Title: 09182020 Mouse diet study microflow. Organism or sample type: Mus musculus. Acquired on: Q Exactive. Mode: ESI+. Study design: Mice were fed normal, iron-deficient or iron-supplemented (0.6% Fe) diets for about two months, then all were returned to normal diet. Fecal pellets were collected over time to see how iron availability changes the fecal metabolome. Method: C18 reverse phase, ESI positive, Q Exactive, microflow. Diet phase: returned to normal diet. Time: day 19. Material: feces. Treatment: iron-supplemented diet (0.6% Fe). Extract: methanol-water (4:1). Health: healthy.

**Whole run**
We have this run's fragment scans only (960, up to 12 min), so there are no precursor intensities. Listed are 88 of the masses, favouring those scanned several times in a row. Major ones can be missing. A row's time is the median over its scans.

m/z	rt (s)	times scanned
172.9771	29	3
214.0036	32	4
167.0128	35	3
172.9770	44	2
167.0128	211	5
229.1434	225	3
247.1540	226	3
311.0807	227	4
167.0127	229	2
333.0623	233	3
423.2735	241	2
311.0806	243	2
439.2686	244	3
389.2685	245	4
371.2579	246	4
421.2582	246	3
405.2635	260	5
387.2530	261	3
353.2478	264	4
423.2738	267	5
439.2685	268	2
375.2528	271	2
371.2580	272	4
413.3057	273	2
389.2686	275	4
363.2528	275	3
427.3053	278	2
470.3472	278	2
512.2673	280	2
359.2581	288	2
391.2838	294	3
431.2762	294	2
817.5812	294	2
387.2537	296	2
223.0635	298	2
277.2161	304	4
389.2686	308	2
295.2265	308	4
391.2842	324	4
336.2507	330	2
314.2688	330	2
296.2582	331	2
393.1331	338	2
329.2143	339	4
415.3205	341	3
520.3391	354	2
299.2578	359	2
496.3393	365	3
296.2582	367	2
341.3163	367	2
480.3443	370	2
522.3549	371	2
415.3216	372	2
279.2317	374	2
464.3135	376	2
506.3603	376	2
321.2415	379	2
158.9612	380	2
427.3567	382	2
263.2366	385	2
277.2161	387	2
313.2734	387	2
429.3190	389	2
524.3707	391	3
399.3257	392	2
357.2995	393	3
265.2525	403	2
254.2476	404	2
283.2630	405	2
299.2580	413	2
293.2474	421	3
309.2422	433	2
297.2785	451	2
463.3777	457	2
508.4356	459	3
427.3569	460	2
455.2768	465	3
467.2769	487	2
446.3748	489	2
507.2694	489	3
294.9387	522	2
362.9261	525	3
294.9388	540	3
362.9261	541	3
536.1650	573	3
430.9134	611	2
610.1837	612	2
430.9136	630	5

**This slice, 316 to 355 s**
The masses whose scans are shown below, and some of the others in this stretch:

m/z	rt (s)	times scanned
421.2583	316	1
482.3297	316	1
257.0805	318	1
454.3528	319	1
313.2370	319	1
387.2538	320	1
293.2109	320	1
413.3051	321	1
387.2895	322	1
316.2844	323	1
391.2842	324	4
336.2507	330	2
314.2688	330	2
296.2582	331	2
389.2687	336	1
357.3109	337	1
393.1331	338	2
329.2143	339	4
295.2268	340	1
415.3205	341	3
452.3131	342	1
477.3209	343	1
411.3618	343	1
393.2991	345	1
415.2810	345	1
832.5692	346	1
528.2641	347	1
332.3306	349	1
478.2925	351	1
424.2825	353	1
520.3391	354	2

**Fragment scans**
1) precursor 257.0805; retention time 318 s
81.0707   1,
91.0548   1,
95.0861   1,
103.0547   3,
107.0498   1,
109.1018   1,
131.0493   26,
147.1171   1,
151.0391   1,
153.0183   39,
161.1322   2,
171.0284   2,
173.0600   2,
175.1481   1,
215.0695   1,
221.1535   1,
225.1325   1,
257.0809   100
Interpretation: Neutral formula C15H12O4 ([M+H]+); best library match Pinocembrin, SMILES O=C1CC(c2ccccc2)Oc2cc(O)cc(O)c21.
Peaks:
  103.0547 = C8H7+ loss of C7H6O4
  107.0498 = C7H7O+ loss of C8H6O3
  131.0493 = C9H7O+ loss of C6H6O3
  151.0391 = C8H7O3+ loss of C7H6O
  153.0183 = C7H5O4+ loss of C8H8
  173.0600 = C11H9O2+ loss of C4H4O2
  257.0809 = precursor

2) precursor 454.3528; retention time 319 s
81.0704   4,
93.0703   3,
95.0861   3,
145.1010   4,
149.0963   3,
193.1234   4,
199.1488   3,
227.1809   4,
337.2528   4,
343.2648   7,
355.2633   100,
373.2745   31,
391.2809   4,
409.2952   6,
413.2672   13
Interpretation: Best ion formula, uncertain: C26H48NO5+.
Peaks:
  193.1234 = C12H17O2+
  227.1809 = C17H23+
  337.2528 = C24H33O+
  343.2648 = C23H35O2+
  355.2633 = C24H35O2+
  373.2745 = C24H37O3+
  409.2952 = C24H41O5+ loss of C2H7N

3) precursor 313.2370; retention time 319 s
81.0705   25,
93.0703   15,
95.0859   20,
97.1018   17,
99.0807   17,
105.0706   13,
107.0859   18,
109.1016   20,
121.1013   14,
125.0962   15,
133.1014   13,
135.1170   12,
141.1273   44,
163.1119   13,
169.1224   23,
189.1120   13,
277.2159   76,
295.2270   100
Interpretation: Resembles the [M+H-H2O]+ spectrum of FA 18:2;O3 (m/z 311.2217); the precursor differs by +H2. Ion formula C18H33O4+. The link is tentative.
Peaks:
  81.0705 = C6H9+
  93.0703 = C7H9+
  95.0859 = C7H11+
  97.1018 = C7H13+
  99.0807 = C6H11O+
  105.0706 = C8H9+
  107.0859 = C8H11+
  109.1016 = C8H13+
  125.0962 = C8H13O+ loss of C10H20O3
  163.1119 = C11H15O+
  277.2159 = C18H29O2+ loss of 2 H2O
  295.2270 = C18H31O3+ loss of H2O

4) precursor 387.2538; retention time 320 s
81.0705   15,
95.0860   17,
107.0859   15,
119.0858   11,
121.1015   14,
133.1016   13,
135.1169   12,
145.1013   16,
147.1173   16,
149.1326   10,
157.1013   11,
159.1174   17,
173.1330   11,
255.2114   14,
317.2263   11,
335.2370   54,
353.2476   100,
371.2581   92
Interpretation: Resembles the [M+H]+ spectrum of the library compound (CC(CCC(=O)O)C1CCC2C3C(=O)CC4CC(=O)CCC4(C)C3CCC12C, m/z 389.2686); the precursor differs by -H2. Likely C24H34O4, observed as [M+H]+. Reads as two fewer hydrogens (one more ring or double bond). Treat the relationship as a lead only.
Peaks:
  81.0705 = C6H9+
  95.0860 = C7H11+
  107.0859 = C8H11+
  119.0858 = C9H11+
  145.1013 = C11H13+
  147.1173 = C11H15+
  157.1013 = C12H13+
  159.1174 = C12H15+
  173.1330 = C13H17+

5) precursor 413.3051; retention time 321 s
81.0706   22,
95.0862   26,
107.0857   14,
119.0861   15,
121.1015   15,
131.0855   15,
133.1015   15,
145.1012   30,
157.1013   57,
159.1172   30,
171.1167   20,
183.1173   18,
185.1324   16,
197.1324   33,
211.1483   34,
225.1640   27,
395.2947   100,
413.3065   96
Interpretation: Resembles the [M+H-2H2O]+ spectrum of trihydroxycholestanoic acid (CC(CCCC(C)C1CCC2C3C(O)CC4CC(O)CCC4(C)C3CC(O)C12C)C(=O)O, m/z 415.3207); the precursor differs by -H2. Ion formula C27H41O3+. The link is tentative.
Peaks:
  95.0862 = C7H11+
  107.0857 = C8H11+
  119.0861 = C9H11+
  131.0855 = C10H11+
  145.1012 = C11H13+
  157.1013 = C12H13+
  159.1172 = C12H15+
  171.1167 = C13H15+
  183.1173 = C14H15+
  185.1324 = C14H17+
  197.1324 = C15H17+
  211.1483 = C16H19+
  225.1640 = C17H21+ loss of C10H20O3
  395.2947 = C27H39O2+ loss of H2O
  413.3065 = precursor

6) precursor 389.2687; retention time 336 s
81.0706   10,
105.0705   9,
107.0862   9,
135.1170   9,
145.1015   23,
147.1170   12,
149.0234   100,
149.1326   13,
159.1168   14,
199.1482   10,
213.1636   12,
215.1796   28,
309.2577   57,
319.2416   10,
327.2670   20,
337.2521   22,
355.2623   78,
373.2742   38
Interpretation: Ion formula C24H37O4+; adduct and structure open.
Peaks:
  81.0706 = C6H9+
  105.0705 = C8H9+
  107.0862 = C8H11+
  145.1015 = C11H13+
  147.1170 = C11H15+
  149.0234 = C8H5O3+
  149.1326 = C11H17+
  159.1168 = C12H15+
  199.1482 = C15H19+ loss of C9H18O4
  213.1636 = C16H21+ loss of C8H16O4
  215.1796 = C16H23+ loss of C8H14O4
  309.2577 = C23H33+ loss of CH4O4
Possible structures for C24H36O4 [M+H]+ (probability):
  3,12-Diketocholanic acid, CC(CCC(=O)O)C1CCC2C3CCC4CC(=O)CCC4(C)C3CC(=O)C12C, p=11%
  3,7-Diketocholanic acid, CC(CCC(=O)O)C1CCC2C3C(=O)CC4CC(=O)CCC4(C)C3CCC12C, p=3%
  not listed, p=86%

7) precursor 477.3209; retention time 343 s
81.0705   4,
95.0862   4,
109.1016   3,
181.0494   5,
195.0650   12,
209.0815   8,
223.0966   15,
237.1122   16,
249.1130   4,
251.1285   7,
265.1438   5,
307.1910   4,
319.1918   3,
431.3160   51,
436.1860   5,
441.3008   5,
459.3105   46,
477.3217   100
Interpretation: Ion formula C28H45O6+; adduct and structure open.
Peaks:
  81.0705 = C6H9+
  95.0862 = C7H11+
  109.1016 = C8H13+
  181.0494 = C9H9O4+
  195.0650 = C10H11O4+
  209.0815 = C11H13O4+
  223.0966 = C12H15O4+
  237.1122 = C13H17O4+
  249.1130 = C14H17O4+
  251.1285 = C14H19O4+
  265.1438 = C15H21O4+
  307.1910 = C18H27O4+ loss of C10H18O2
  319.1918 = C19H27O4+ loss of C9H18O2
  431.3160 = C27H43O4+ loss of CH2O2
  441.3008 = C28H41O4+ loss of 2 H2O
  459.3105 = C28H43O5+ loss of H2O
  477.3217 = precursor

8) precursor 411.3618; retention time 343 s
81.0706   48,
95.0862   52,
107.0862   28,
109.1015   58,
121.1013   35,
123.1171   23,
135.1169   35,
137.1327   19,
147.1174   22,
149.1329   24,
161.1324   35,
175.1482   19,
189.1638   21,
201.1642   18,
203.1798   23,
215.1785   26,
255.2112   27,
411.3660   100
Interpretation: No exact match. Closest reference: 24(S)-hydroxycholesterol, CC(C)C(O)CCC(C)C1CCC2C3CC=C4CC(O)CCC4(C)C3CCC12C ([M+H-H2O]+ 385.3465), shifted by +26.0157 (+C2H2). That gives C29H47O+. Suggests C2H2 more (two carbons and a double bond). Treat the relationship as a lead only.
Peaks:
  81.0706 = C6H9+
  95.0862 = C7H11+
  107.0862 = C8H11+
  109.1015 = C8H13+
  123.1171 = C9H15+
  137.1327 = C10H17+
  147.1174 = C11H15+
  149.1329 = C11H17+
  161.1324 = C12H17+
  175.1482 = C13H19+
  189.1638 = C14H21+
  201.1642 = C15H21+
  203.1798 = C15H23+
  255.2112 = C19H27+ loss of C10H20O
  411.3660 = precursor

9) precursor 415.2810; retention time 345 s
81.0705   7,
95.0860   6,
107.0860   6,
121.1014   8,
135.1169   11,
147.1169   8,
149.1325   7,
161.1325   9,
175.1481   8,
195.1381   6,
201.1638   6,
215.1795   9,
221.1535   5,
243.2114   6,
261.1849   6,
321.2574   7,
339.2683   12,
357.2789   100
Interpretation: Putatively Deoxycholic acid (C24H40O4, [M+Na]+): C(C)(CCC(=O)O)C1CCC2C3CCC4CC(O)CCC4(C)C3CC(O)C12C Alternative with the same formula: Isodeoxycholic acid (CC(CCC(=O)O)C1CCC2C3C(O)CC4CCCCC4(C)C3CC(O)C12C).
Peaks:
  95.0860 = C7H11+
  107.0860 = C8H11+
  147.1169 = C11H15+
  149.1325 = C11H17+
  161.1325 = C12H17+
  175.1481 = C13H19+
  195.1381 = C12H19O2+
  201.1638 = C15H21+
  215.1795 = C16H23+
  221.1535 = C14H21O2+ loss of C10H19NaO2
  243.2114 = C18H27+ loss of C6H13NaO4
  261.1849 = C17H25O2+ loss of C7H15NaO2
  321.2574 = C24H33+
  339.2683 = C24H35O+
  357.2789 = C24H37O2+

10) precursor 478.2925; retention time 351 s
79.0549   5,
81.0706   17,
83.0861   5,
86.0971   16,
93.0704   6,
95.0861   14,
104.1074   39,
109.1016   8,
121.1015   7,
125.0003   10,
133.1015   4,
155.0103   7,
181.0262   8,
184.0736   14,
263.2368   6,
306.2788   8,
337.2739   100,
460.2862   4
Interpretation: Ion formula C23H45NO7P+; adduct and structure open.
Peaks:
  79.0549 = C6H7+
  81.0706 = C6H9+
  83.0861 = C6H11+
  86.0971 = C5H12N+
  93.0704 = C7H9+
  95.0861 = C7H11+
  104.1074 = C5H14NO+
  109.1016 = C8H13+
  125.0003 = C2H6O4P+
  155.0103 = C3H8O5P+
  181.0262 = C5H10O5P+
  184.0736 = C5H15NO4P+
  263.2368 = C18H31O+
  337.2739 = C21H37O3+ loss of C2H8NO4P

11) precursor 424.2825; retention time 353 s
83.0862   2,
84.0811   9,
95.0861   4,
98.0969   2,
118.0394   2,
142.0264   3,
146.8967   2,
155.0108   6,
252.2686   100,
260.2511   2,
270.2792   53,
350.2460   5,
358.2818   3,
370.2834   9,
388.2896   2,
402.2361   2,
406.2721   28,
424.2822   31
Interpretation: Level 3: related to LPE O-16:1, with -CH2 (-14.0157 Da). Formula C20H42NO6P, [M+H]+. Reads as one CH2 fewer (demethylated form or lower homolog). The scaffold is a hypothesis.
Peaks:
  83.0862 = C6H11+
  84.0811 = C5H10N+
  95.0861 = C7H11+
  98.0969 = C6H12N+
  142.0264 = C2H9NO4P+
  155.0108 = C3H8O5P+
  252.2686 = C17H34N+ loss of C3H9O6P
  270.2792 = C17H36NO+ loss of C3H7O5P
  350.2460 = C17H37NO4P+ loss of C3H6O2
  406.2721 = C20H41NO5P+ loss of H2O
  424.2822 = precursor

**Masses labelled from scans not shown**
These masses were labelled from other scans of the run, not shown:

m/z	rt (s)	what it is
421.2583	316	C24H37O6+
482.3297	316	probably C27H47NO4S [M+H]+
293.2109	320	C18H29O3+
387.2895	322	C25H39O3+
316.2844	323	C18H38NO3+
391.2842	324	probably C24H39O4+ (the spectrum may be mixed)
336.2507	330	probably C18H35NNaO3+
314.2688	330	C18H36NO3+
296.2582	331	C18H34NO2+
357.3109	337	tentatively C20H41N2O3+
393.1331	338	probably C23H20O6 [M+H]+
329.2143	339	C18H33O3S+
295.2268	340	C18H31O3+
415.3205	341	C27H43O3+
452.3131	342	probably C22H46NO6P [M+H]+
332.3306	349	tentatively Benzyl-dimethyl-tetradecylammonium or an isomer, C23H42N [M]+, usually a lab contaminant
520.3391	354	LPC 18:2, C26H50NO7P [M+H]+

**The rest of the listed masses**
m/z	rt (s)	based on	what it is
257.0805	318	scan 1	putatively Pinocembrin, C15H12O4 [M+H]+
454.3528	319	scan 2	tentatively C26H48NO5+
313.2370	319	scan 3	C18H33O4+
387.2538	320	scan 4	probably C24H34O4 [M+H]+
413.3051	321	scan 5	C27H41O3+
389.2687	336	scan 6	C24H37O4+
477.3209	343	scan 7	C28H45O6+
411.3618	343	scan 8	C29H47O+
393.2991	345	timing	probably [M+H]+ of the molecule that gives 415.2810 (putatively Deoxycholic acid or an isomer)
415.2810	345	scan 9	putatively Deoxycholic acid or an isomer, C24H40O4 [M+Na]+
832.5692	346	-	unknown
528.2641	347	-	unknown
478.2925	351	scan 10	C23H45NO7P+
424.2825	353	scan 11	probably C20H42NO6P [M+H]+

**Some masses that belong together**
- At 345 s, 2 masses probably come from one molecule, putatively Deoxycholic acid or an isomer (C24H40O4): 415.2810 [M+Na]+ and 393.2991 [M+H]+.